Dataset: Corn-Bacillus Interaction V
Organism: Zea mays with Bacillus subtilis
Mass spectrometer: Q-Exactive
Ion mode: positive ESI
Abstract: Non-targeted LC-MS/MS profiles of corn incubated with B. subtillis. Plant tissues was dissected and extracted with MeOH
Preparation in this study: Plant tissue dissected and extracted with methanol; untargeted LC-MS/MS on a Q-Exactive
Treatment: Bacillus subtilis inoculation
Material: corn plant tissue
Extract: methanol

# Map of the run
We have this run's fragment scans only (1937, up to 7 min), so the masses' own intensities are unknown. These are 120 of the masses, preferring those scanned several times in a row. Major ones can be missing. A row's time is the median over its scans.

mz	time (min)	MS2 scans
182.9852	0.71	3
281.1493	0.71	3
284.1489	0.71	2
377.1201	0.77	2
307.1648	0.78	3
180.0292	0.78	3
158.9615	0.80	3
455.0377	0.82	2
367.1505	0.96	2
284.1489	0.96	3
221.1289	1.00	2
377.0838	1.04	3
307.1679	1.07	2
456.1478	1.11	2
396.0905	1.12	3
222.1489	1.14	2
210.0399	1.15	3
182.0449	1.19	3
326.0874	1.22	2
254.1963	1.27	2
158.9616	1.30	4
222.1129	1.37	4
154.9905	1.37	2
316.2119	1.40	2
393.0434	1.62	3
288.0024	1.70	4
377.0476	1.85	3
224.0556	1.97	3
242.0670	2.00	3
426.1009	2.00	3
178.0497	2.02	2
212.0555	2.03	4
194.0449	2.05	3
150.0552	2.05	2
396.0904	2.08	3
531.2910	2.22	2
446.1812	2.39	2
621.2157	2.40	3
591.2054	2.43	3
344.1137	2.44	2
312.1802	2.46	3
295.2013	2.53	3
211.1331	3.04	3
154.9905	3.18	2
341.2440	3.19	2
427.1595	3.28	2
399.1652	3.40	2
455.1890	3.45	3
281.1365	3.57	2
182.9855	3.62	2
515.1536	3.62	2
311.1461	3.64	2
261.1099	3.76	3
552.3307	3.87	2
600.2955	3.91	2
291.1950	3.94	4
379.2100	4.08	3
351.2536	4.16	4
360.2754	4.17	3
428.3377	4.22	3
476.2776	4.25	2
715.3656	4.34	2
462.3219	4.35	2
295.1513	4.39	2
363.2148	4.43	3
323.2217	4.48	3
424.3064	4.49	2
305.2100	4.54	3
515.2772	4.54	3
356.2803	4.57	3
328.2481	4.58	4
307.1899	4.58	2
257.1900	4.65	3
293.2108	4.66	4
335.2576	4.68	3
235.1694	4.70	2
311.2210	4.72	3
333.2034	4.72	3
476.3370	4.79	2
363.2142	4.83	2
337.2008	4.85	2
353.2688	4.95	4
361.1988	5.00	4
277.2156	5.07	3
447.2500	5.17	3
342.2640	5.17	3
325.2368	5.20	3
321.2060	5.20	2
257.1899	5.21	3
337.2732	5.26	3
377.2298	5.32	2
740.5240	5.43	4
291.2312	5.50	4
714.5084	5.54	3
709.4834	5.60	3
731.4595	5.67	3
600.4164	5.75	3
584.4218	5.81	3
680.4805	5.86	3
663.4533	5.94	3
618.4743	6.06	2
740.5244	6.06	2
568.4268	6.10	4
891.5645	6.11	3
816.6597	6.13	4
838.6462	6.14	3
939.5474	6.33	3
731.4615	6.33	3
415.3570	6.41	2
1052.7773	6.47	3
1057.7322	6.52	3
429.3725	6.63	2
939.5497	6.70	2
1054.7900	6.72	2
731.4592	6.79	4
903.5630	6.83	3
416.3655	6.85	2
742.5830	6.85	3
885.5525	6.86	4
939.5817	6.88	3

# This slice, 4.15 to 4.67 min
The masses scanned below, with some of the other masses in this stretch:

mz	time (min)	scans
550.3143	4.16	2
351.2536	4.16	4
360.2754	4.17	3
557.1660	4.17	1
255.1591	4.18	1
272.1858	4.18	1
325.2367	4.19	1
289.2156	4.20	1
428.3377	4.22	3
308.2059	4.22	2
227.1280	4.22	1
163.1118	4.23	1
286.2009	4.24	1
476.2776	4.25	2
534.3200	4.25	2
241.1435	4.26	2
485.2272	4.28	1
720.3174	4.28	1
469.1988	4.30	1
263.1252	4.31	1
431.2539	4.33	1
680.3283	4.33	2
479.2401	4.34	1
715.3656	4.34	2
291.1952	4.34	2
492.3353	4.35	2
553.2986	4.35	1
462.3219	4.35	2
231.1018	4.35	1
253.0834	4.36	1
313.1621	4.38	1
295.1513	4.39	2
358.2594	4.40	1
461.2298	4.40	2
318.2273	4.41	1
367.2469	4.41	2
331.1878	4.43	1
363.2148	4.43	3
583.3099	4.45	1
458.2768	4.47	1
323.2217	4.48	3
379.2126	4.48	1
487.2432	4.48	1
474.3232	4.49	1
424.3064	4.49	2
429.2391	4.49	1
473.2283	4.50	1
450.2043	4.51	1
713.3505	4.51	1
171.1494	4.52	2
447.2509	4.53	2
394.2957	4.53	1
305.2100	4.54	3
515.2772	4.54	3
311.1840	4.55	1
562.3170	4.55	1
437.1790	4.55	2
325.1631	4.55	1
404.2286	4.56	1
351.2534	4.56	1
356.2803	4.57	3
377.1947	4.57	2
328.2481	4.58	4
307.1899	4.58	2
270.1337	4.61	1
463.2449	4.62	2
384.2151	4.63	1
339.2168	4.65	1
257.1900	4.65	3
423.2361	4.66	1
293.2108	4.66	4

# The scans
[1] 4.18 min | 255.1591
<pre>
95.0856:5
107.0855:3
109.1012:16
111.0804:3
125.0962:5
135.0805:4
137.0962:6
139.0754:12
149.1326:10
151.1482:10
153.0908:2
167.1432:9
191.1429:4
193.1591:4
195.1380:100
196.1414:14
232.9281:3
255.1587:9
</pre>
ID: Likely formula C14H22O4 ([M+H]+, ion C14H23O4+).
Fragment ions:
- 95.0856 C7H11+
- 109.1012 C8H13+
- 125.0962 C8H13O+
- 137.0962 C9H13O+
- 139.0754 C8H11O2+
- 149.1326 C11H17+
- 151.1482 C11H19+
- 167.1432 C11H19O+ (C3H4O3 lost)
- 195.1380 C12H19O2+ (C2H4O2 lost)
- 255.1587 C14H23O4+ (precursor)

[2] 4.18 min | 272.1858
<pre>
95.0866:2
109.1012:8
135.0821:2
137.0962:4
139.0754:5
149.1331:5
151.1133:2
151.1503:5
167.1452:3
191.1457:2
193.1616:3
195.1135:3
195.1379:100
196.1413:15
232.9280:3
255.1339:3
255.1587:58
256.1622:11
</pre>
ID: Comes out with scan 1, and together they fit one molecule, C14H22O4, as [M+H]+ there and [M+NH4]+ here. So this ion is probably C14H26NO4+.
Fragment ions:
- 109.1012 C8H13+
- 137.0962 C9H13O+
- 139.0754 C8H11O2+
- 149.1331 C11H17+
- 195.1379 C12H19O2+ (C2H7NO2 lost)
- 255.1587 C14H23O4+ (NH3 lost)
Chance of each structure for C14H22O4 [M+NH4]+:
- CCC1(C(C)C)OC(=O)C(=C(C)OC(C)=O)C1C (0.17)
- CC(C)(C)CC(C)(C)C1=CC(=O)OC1CC(=O)O (0.06)
- CCC1(CC)OC(=O)C(=C(C)OC(C)=O)C1(C)C (0.05)
- other (0.72)

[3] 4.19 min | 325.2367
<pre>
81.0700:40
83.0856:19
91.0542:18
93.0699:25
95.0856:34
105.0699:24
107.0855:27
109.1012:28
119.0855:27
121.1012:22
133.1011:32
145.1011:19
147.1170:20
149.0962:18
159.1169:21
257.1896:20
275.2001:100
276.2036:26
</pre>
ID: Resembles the [M+H-H2O]+ spectrum of FA 18:2;O3 (m/z 311.2217); the precursor differs by +CH2. That gives C19H33O4+. Most simply one more CH2 (methylated form or homolog), position undetermined. The link is tentative.
Fragment ions:
- 81.0700 C6H9+
- 83.0856 C6H11+
- 91.0542 C7H7+
- 93.0699 C7H9+
- 95.0856 C7H11+
- 105.0699 C8H9+
- 107.0855 C8H11+
- 109.1012 C8H13+
- 119.0855 C9H11+
- 121.1012 C9H13+
- 133.1011 C10H13+
- 145.1011 C11H13+
- 147.1170 C11H15+
- 149.0962 C10H13O+
- 159.1169 C12H15+
- 257.1896 C18H25O+
- 275.2001 C18H27O2+

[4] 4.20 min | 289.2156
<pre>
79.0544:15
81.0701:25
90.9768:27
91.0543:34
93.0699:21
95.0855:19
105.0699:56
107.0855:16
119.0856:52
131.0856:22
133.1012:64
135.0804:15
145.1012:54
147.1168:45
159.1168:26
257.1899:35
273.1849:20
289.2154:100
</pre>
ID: The ion is C19H29O2+.
Fragment ions:
- 79.0544 C6H7+
- 81.0701 C6H9+
- 91.0543 C7H7+
- 93.0699 C7H9+
- 95.0855 C7H11+
- 105.0699 C8H9+
- 107.0855 C8H11+
- 119.0856 C9H11+
- 131.0856 C10H11+
- 133.1012 C10H13+
- 135.0804 C9H11O+
- 145.1012 C11H13+
- 147.1168 C11H15+
- 159.1168 C12H15+
- 257.1899 C18H25O+ (CH4O lost)
- 273.1849 C18H25O2+ (CH4 lost)
- 289.2154 C19H29O2+ (precursor)

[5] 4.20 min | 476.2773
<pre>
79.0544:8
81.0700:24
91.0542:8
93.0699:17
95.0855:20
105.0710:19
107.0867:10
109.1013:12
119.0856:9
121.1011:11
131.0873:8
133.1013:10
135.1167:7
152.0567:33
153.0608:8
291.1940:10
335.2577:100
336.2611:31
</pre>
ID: [M+H]+ of LPE 18:3, C23H42NO7P (rule-based lipid annotation).
Fragment ions:
- 79.0544 C6H7+
- 81.0700 C6H9+
- 91.0542 C7H7+
- 93.0699 C7H9+
- 95.0855 C7H11+
- 105.0710 C8H9+
- 107.0867 C8H11+
- 109.1013 C8H13+
- 119.0856 C9H11+
- 121.1011 C9H13+
- 133.1013 C10H13+
- 135.1167 C10H15+
- 291.1940 C18H27O3+
- 335.2577 C21H35O3+

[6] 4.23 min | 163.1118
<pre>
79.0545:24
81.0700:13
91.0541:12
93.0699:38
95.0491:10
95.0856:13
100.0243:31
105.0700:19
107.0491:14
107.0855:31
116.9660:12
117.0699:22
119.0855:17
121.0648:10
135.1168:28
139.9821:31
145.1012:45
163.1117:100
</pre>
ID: The ion is C11H15O+.
Fragment ions:
- 79.0545 C6H7+ (C5H8O lost)
- 81.0700 C6H9+ (C5H6O lost)
- 91.0541 C7H7+ (C4H8O lost)
- 93.0699 C7H9+ (C4H6O lost)
- 95.0491 C6H7O+ (C5H8 lost)
- 95.0856 C7H11+ (C4H4O lost)
- 105.0700 C8H9+ (C3H6O lost)
- 107.0491 C7H7O+ (C4H8 lost)
- 107.0855 C8H11+ (C3H4O lost)
- 117.0699 C9H9+ (C2H6O lost)
- 119.0855 C9H11+ (C2H4O lost)
- 121.0648 C8H9O+ (C3H6 lost)
- 135.1168 C10H15+ (CO lost)
- 145.1012 C11H13+ (H2O lost)
- 163.1117 C11H15O+ (precursor)

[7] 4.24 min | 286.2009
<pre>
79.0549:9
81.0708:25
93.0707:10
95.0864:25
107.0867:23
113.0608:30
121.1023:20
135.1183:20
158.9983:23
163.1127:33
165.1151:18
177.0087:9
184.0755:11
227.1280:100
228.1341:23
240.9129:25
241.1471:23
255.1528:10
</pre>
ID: The ion is C15H28NO4+.
Fragment ions:
- 79.0549 C6H7+
- 81.0708 C6H9+
- 93.0707 C7H9+
- 95.0864 C7H11+
- 107.0867 C8H11+
- 113.0608 C6H9O2+
- 121.1023 C9H13+
- 165.1151 C10H15NO+•
- 227.1280 C12H19O4+ (C3H9N lost)

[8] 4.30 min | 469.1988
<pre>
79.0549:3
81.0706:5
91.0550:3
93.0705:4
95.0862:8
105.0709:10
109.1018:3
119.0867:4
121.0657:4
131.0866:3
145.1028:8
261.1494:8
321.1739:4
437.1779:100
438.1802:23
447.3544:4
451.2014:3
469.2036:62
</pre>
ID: Low-mass fragments fit 105.0709 C8H9+, 95.0862 C7H11+.

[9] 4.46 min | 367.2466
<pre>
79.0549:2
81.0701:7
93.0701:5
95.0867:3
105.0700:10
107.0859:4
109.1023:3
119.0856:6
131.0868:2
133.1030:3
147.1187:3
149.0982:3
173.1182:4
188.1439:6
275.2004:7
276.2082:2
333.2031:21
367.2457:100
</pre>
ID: The ion is C21H35O5+.
Fragment ions:
- 79.0549 C6H7+
- 81.0701 C6H9+
- 93.0701 C7H9+
- 95.0867 C7H11+
- 105.0700 C8H9+
- 107.0859 C8H11+
- 109.1023 C8H13+
- 119.0856 C9H11+
- 173.1182 C9H17O3+
- 275.2004 C18H27O2+ (C3H8O3 lost)
- 276.2082 C18H28O2+•
- 367.2457 C21H35O5+ (precursor)

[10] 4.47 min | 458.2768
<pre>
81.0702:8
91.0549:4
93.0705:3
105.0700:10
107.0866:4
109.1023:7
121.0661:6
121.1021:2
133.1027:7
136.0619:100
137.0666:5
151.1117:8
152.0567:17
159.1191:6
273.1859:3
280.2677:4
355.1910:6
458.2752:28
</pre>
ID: Low-mass fragments fit 109.1023 C8H13+, 105.0700 C8H9+, 81.0702 C6H9+.

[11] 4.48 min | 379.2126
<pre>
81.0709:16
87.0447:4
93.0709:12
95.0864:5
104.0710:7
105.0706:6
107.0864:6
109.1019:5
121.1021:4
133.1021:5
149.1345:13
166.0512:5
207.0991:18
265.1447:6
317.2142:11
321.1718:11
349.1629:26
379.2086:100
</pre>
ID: Likely formula C21H30O6 ([M+H]+, ion C21H31O6+). This scan alone may not settle the call.
Fragment ions:
- 81.0709 C6H9+
- 87.0447 C4H7O2+
- 93.0709 C7H9+
- 95.0864 C7H11+
- 105.0706 C8H9+
- 107.0864 C8H11+
- 109.1019 C8H13+
- 121.1021 C9H13+
- 133.1021 C10H13+
- 265.1447 C15H21O4+
- 321.1718 C18H25O5+ (C3H6O lost)
- 349.1629 C19H25O6+ (C2H6 lost)
- 379.2086 C21H31O6+ (precursor)
Chance of each structure for C21H30O6 [M+H]+:
- CCCCCCCCCC(=CC1=C(C)C(=O)C(OC)=C(OC)C1=O)C(=O)O (0.12)
- other (0.88)

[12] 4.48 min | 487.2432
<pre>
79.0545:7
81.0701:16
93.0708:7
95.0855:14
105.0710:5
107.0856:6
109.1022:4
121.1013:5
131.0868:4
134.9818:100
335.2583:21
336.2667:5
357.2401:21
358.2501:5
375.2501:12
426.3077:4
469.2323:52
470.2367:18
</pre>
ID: Best ion formula, uncertain: C22H41NaO8P+.
Fragment ions:
- 79.0545 C6H7+
- 81.0701 C6H9+
- 93.0708 C7H9+
- 95.0855 C7H11+
- 105.0710 C8H9+
- 107.0856 C8H11+
- 109.1022 C8H13+
- 121.1013 C9H13+
- 131.0868 C10H11+
- 134.9818 CH5NaO4P+
- 375.2501 C21H36NaO4+
- 469.2323 C22H39NaO7P+ (H2O lost)

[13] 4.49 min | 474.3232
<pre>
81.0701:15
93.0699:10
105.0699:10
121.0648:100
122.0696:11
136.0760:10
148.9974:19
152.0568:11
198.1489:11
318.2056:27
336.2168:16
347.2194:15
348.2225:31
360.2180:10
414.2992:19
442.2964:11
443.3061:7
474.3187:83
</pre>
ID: Best ion formula, uncertain: C28H44NO5+.
Fragment ions:
- 81.0701 C6H9+
- 93.0699 C7H9+
- 105.0699 C8H9+
- 121.0648 C8H9O+
- 136.0760 C8H10NO+
- 198.1489 C11H20NO2+
- 318.2056 C19H28NO3+
- 336.2168 C19H30NO4+
- 347.2194 C21H31O4+
- 360.2180 C21H30NO4+
- 414.2992 C26H40NO3+ (C2H4O2 lost)
- 442.2964 C27H40NO4+ (CH4O lost)
- 474.3187 C28H44NO5+ (precursor)

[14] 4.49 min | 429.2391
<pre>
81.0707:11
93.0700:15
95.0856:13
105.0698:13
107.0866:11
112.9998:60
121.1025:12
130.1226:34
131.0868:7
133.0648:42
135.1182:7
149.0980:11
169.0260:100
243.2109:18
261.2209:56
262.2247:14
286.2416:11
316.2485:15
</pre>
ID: Best ion formula, uncertain: C27H34NaO3+. This ion alone may not settle the call.
Fragment ions:
- 81.0707 C6H9+
- 93.0700 C7H9+
- 95.0856 C7H11+
- 105.0698 C8H9+
- 107.0866 C8H11+
- 133.0648 C9H9O+
- 169.0260 C9H6NaO2+
- 243.2109 C18H27+

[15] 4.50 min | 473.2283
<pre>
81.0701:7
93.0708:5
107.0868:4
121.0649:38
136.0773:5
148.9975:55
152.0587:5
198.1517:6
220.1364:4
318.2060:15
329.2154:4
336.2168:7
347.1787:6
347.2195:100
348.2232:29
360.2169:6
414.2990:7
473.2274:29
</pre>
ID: Best ion formula, uncertain: C21H39NaO8P+.
Fragment ions:
- 81.0701 C6H9+
- 93.0708 C7H9+
- 121.0649 C8H9O+
- 148.9975 C2H7NaO4P+
- 347.1787 C20H28O3P+
- 347.2195 C19H32NaO4+
- 473.2274 C21H39NaO8P+ (precursor)
Chance of each structure for C21H39O8P [M+Na]+:
- CCC=CCCCCCCCC(=O)OC(COC(=O)CCC)COP(=O)(O)OCC (0.10)
- other (0.90)

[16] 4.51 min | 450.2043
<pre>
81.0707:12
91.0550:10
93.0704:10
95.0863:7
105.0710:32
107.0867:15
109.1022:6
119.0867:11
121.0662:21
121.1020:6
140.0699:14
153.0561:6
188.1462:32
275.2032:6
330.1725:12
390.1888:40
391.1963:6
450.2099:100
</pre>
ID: Low-mass fragments fit 121.1020 C9H13+, 119.0867 C9H11+, 109.1022 C8H13+, 107.0867 C8H11+, 105.0710 C8H9+, 95.0863 C7H11+, 93.0704 C7H9+, 91.0550 C7H7+, 81.0707 C6H9+. Often a marker: 91.0550 (benzyl or tropylium); isomers are possible.

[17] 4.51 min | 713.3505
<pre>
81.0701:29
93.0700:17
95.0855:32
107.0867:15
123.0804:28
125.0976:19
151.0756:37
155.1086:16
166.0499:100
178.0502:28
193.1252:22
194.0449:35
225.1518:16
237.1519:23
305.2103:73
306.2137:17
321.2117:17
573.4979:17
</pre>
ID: Low-mass fragments fit 107.0867 C8H11+, 95.0855 C7H11+, 93.0700 C7H9+, 81.0701 C6H9+.

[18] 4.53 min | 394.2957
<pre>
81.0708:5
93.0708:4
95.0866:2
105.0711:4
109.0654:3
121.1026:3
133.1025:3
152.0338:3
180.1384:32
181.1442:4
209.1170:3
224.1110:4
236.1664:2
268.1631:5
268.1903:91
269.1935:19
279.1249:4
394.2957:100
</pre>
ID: Best ion formula, uncertain: C23H40NO4+. This scan alone may not settle the call.
Fragment ions:
- 81.0708 C6H9+
- 93.0708 C7H9+
- 105.0711 C8H9+
- 180.1384 C11H18NO+
- 268.1903 C15H26NO3+
- 394.2957 C23H40NO4+ (precursor)

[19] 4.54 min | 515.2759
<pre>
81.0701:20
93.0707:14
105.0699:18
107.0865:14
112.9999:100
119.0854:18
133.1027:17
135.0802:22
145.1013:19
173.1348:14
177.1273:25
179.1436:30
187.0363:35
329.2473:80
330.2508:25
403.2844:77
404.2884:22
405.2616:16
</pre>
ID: Low-mass fragments fit 145.1013 C11H13+, 119.0854 C9H11+, 107.0865 C8H11+, 105.0699 C8H9+, 93.0707 C7H9+, 81.0701 C6H9+.

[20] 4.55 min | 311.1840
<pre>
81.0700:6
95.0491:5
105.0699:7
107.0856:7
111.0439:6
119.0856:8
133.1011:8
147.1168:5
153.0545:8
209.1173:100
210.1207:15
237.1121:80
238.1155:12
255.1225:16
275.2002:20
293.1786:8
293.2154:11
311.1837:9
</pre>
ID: Likely formula C17H26O5 ([M+H]+, ion C17H27O5+).
Fragment ions:
- 81.0700 C6H9+
- 95.0491 C6H7O+
- 105.0699 C8H9+
- 107.0856 C8H11+
- 111.0439 C6H7O2+
- 119.0856 C9H11+
- 133.1011 C10H13+
- 147.1168 C11H15+
- 153.0545 C8H9O3+
- 209.1173 C12H17O3+
- 237.1121 C13H17O4+ (C4H10O lost)
- 255.1225 C13H19O5+ (C4H8 lost)
- 311.1837 C17H27O5+ (precursor)

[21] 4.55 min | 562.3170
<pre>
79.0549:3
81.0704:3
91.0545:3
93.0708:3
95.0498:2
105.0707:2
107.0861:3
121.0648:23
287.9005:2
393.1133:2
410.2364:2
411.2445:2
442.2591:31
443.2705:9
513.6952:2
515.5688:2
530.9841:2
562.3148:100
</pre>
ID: Tentative formulas, best first: C31H48NO6S+, score 0.09. Low-mass fragments fit 107.0861 C8H11+, 105.0707 C8H9+, 95.0498 C6H7O+, 93.0708 C7H9+, 91.0545 C7H7+, 81.0704 C6H9+, 79.0549 C6H7+.

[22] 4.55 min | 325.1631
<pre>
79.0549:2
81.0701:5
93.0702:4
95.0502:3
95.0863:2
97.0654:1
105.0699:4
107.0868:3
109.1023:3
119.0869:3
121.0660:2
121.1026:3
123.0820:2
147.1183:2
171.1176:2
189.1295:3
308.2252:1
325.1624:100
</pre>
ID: Best ion formula, uncertain: C15H26NaO6+. This spectrum alone may not be enough to confirm it.
Fragment ions:
- 79.0549 C6H7+
- 81.0701 C6H9+
- 93.0702 C7H9+
- 95.0502 C6H7O+
- 95.0863 C7H11+
- 97.0654 C6H9O+
- 105.0699 C8H9+
- 109.1023 C8H13+
- 121.0660 C8H9O+
- 171.1176 C13H15+
- 325.1624 C15H26NaO6+ (precursor)

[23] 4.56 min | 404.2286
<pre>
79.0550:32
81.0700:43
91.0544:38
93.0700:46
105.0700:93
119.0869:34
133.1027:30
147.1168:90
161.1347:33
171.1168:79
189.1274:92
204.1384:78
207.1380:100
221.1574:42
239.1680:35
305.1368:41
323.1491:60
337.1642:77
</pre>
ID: Low-mass fragments fit 171.1168 C13H15+, 147.1168 C11H15+, 105.0700 C8H9+, 93.0700 C7H9+, 91.0544 C7H7+, 81.0700 C6H9+, 79.0550 C6H7+. Often a marker: 91.0544 (benzyl or tropylium); isomers are possible.

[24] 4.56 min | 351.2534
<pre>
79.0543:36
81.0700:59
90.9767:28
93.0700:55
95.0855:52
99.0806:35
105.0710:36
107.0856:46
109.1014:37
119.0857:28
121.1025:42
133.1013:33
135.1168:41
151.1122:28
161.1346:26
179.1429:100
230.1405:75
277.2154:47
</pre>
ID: Low-mass fragments fit 135.1168 C10H15+, 133.1013 C10H13+, 119.0857 C9H11+, 109.1014 C8H13+, 107.0856 C8H11+, 105.0710 C8H9+, 95.0855 C7H11+, 93.0700 C7H9+, 81.0700 C6H9+, 79.0543 C6H7+.

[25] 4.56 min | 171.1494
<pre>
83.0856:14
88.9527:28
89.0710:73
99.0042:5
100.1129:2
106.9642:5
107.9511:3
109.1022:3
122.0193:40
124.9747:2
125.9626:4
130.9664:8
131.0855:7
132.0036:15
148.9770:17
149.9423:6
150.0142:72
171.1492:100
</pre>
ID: Best ion formula, uncertain: C9H19N2O+. This spectrum alone may not be enough to confirm it.

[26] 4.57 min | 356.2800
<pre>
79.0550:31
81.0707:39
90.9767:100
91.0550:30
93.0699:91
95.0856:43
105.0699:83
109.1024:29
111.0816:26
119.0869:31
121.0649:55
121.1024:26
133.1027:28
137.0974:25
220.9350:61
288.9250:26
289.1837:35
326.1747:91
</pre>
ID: Likely formula C20H34O4 ([M+NH4]+, ion C20H38NO4+). This scan alone may not settle the call.
Fragment ions:
- 79.0550 C6H7+
- 81.0707 C6H9+
- 91.0550 C7H7+
- 93.0699 C7H9+
- 95.0856 C7H11+
- 105.0699 C8H9+
- 109.1024 C8H13+
- 111.0816 C7H11O+
- 121.0649 C8H9O+
- 121.1024 C9H13+
- 137.0974 C9H13O+

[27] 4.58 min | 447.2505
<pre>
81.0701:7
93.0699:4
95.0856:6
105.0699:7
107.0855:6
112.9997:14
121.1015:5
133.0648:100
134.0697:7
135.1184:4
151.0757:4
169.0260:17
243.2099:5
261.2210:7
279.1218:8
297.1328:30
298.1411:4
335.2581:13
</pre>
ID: Best ion formula, uncertain: C22H40O7P+.
Fragment ions:
- 81.0701 C6H9+
- 95.0856 C7H11+
- 105.0699 C8H9+
- 107.0855 C8H11+
- 112.9997 CH6O4P+
- 121.1015 C9H13+
- 133.0648 C9H9O+
- 151.0757 C9H11O2+
- 169.0260 C4H10O5P+
- 243.2099 C18H27+
- 261.2210 C18H29O+
- 335.2581 C21H35O3+
Chance of each structure for C22H39O7P [M+H]+:
- CCC=CCC=CCC=CCCCCCCCC(=O)OCC(O)COP(=O)(O)OC (in silico) (0.17)
- other (0.83)

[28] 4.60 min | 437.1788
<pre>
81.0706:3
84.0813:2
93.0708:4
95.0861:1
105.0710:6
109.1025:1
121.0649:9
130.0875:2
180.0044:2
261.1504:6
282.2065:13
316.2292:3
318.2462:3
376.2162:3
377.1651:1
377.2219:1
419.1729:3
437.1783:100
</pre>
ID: Low-mass fragments fit 130.0875 C6H12NO2+, 105.0710 C8H9+, 95.0861 C7H11+, 93.0708 C7H9+, 84.0813 C5H10N+, 81.0706 C6H9+.

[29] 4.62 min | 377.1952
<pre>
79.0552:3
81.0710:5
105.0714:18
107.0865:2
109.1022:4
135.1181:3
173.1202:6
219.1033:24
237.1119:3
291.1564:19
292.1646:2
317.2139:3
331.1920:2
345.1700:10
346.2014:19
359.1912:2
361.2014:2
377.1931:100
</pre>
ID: Best ion formula, uncertain: C19H30NaO6+. This scan alone may not settle the call.

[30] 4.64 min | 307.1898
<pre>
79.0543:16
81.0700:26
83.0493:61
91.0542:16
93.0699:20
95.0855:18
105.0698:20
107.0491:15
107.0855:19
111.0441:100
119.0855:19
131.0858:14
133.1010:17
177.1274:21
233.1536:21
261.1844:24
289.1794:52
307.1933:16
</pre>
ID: Tentatively the lipid FA 18:5;O2 (C18H26O4, [M+H]+).
Fragment ions:
- 79.0543 C6H7+
- 81.0700 C6H9+
- 83.0493 C5H7O+
- 91.0542 C7H7+
- 93.0699 C7H9+
- 95.0855 C7H11+
- 105.0698 C8H9+
- 107.0491 C7H7O+
- 107.0855 C8H11+
- 111.0441 C6H7O2+
- 119.0855 C9H11+
- 131.0858 C10H11+
- 133.1010 C10H13+
- 177.1274 C12H17O+
- 233.1536 C15H21O2+ (C3H6O2 lost)
- 261.1844 C17H25O2+ (CH2O2 lost)
- 289.1794 C18H25O3+ (H2O lost)
- 307.1933 C18H27O4+ (precursor)

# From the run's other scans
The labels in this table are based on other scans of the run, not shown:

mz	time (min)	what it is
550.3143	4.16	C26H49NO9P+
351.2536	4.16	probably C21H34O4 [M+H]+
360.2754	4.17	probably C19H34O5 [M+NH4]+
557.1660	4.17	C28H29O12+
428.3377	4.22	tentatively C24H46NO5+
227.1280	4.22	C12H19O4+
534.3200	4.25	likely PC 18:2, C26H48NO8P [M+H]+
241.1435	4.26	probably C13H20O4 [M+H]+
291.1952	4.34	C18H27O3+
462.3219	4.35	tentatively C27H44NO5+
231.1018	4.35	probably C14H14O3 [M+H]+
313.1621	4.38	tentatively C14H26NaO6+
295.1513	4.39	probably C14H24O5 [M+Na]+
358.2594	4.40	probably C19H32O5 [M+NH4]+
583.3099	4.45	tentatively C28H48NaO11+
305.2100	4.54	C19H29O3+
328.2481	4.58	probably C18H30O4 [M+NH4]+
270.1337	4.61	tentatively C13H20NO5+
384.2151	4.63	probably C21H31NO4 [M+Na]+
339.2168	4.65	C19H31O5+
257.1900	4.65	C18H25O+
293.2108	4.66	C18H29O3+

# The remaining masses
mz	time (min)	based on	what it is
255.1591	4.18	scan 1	probably C14H22O4 [M+H]+
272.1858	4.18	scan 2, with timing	probably [M+NH4]+ of the molecule that gives 255.1591 (C14H22O4)
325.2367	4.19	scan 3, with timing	probably [M+H-H2O]+ of the molecule that gives 360.2754 (C19H34O5)
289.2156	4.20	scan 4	C19H29O2+
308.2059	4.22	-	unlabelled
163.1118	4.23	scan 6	C11H15O+
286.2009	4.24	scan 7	C15H28NO4+
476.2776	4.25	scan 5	LPE 18:3, C23H42NO7P [M+H]+
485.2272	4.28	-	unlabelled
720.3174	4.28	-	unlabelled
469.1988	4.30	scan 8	unlabelled
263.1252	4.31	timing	probably [M+Na]+ of the molecule that gives 241.1435 (C13H20O4)
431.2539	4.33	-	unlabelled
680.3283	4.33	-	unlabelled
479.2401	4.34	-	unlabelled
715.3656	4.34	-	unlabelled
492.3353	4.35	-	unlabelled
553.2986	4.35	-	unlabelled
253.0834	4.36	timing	probably [M+Na]+ of the molecule that gives 231.1018 (C14H14O3)
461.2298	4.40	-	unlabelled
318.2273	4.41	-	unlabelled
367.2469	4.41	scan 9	C21H35O5+
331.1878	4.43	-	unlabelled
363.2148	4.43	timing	probably [M+Na]+ of the molecule that gives 358.2594 (C19H32O5)
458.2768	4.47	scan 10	unlabelled
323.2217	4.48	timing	probably [M+H-H2O]+ of the molecule that gives 358.2594 (C19H32O5)
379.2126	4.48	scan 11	probably C21H30O6 [M+H]+
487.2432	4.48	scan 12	tentatively C22H41NaO8P+
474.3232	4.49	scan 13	tentatively C28H44NO5+
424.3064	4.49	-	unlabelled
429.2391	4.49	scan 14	tentatively C27H34NaO3+
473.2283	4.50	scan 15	tentatively C21H39NaO8P+
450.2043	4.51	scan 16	unlabelled
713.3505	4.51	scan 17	unlabelled
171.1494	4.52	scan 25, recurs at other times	tentatively C9H19N2O+ (perhaps background, or a peak's tail)
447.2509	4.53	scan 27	tentatively C22H40O7P+
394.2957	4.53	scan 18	tentatively C23H40NO4+
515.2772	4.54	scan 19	unlabelled
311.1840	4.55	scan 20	probably C17H26O5 [M+H]+
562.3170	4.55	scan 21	unlabelled
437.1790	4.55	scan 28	unlabelled
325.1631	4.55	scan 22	tentatively C15H26NaO6+
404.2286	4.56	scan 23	unlabelled
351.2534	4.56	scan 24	unlabelled
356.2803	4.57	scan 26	probably C20H34O4 [M+NH4]+
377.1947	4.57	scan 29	tentatively C19H30NaO6+
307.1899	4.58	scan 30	tentatively FA 18:5;O2, C18H26O4 [M+H]+
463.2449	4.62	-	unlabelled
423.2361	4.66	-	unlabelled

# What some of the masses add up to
- At 4.17 min, 2 masses probably come from one molecule, C19H34O5: 360.2754 [M+NH4]+ and 325.2367 [M+H-H2O]+.
- At 4.18 min, 2 masses probably come from one molecule, C14H22O4: 255.1591 [M+H]+ and 272.1858 [M+NH4]+.
- At 4.26 min, 2 masses probably come from one molecule, C13H20O4: 241.1435 [M+H]+ and 263.1252 [M+Na]+.
- At 4.35 min, 2 masses probably come from one molecule, C14H14O3: 231.1018 [M+H]+ and 253.0834 [M+Na]+.
- At 4.40 min, 3 masses probably come from one molecule, C19H32O5: 358.2594 [M+NH4]+, 363.2148 [M+Na]+ and 323.2217 [M+H-H2O]+.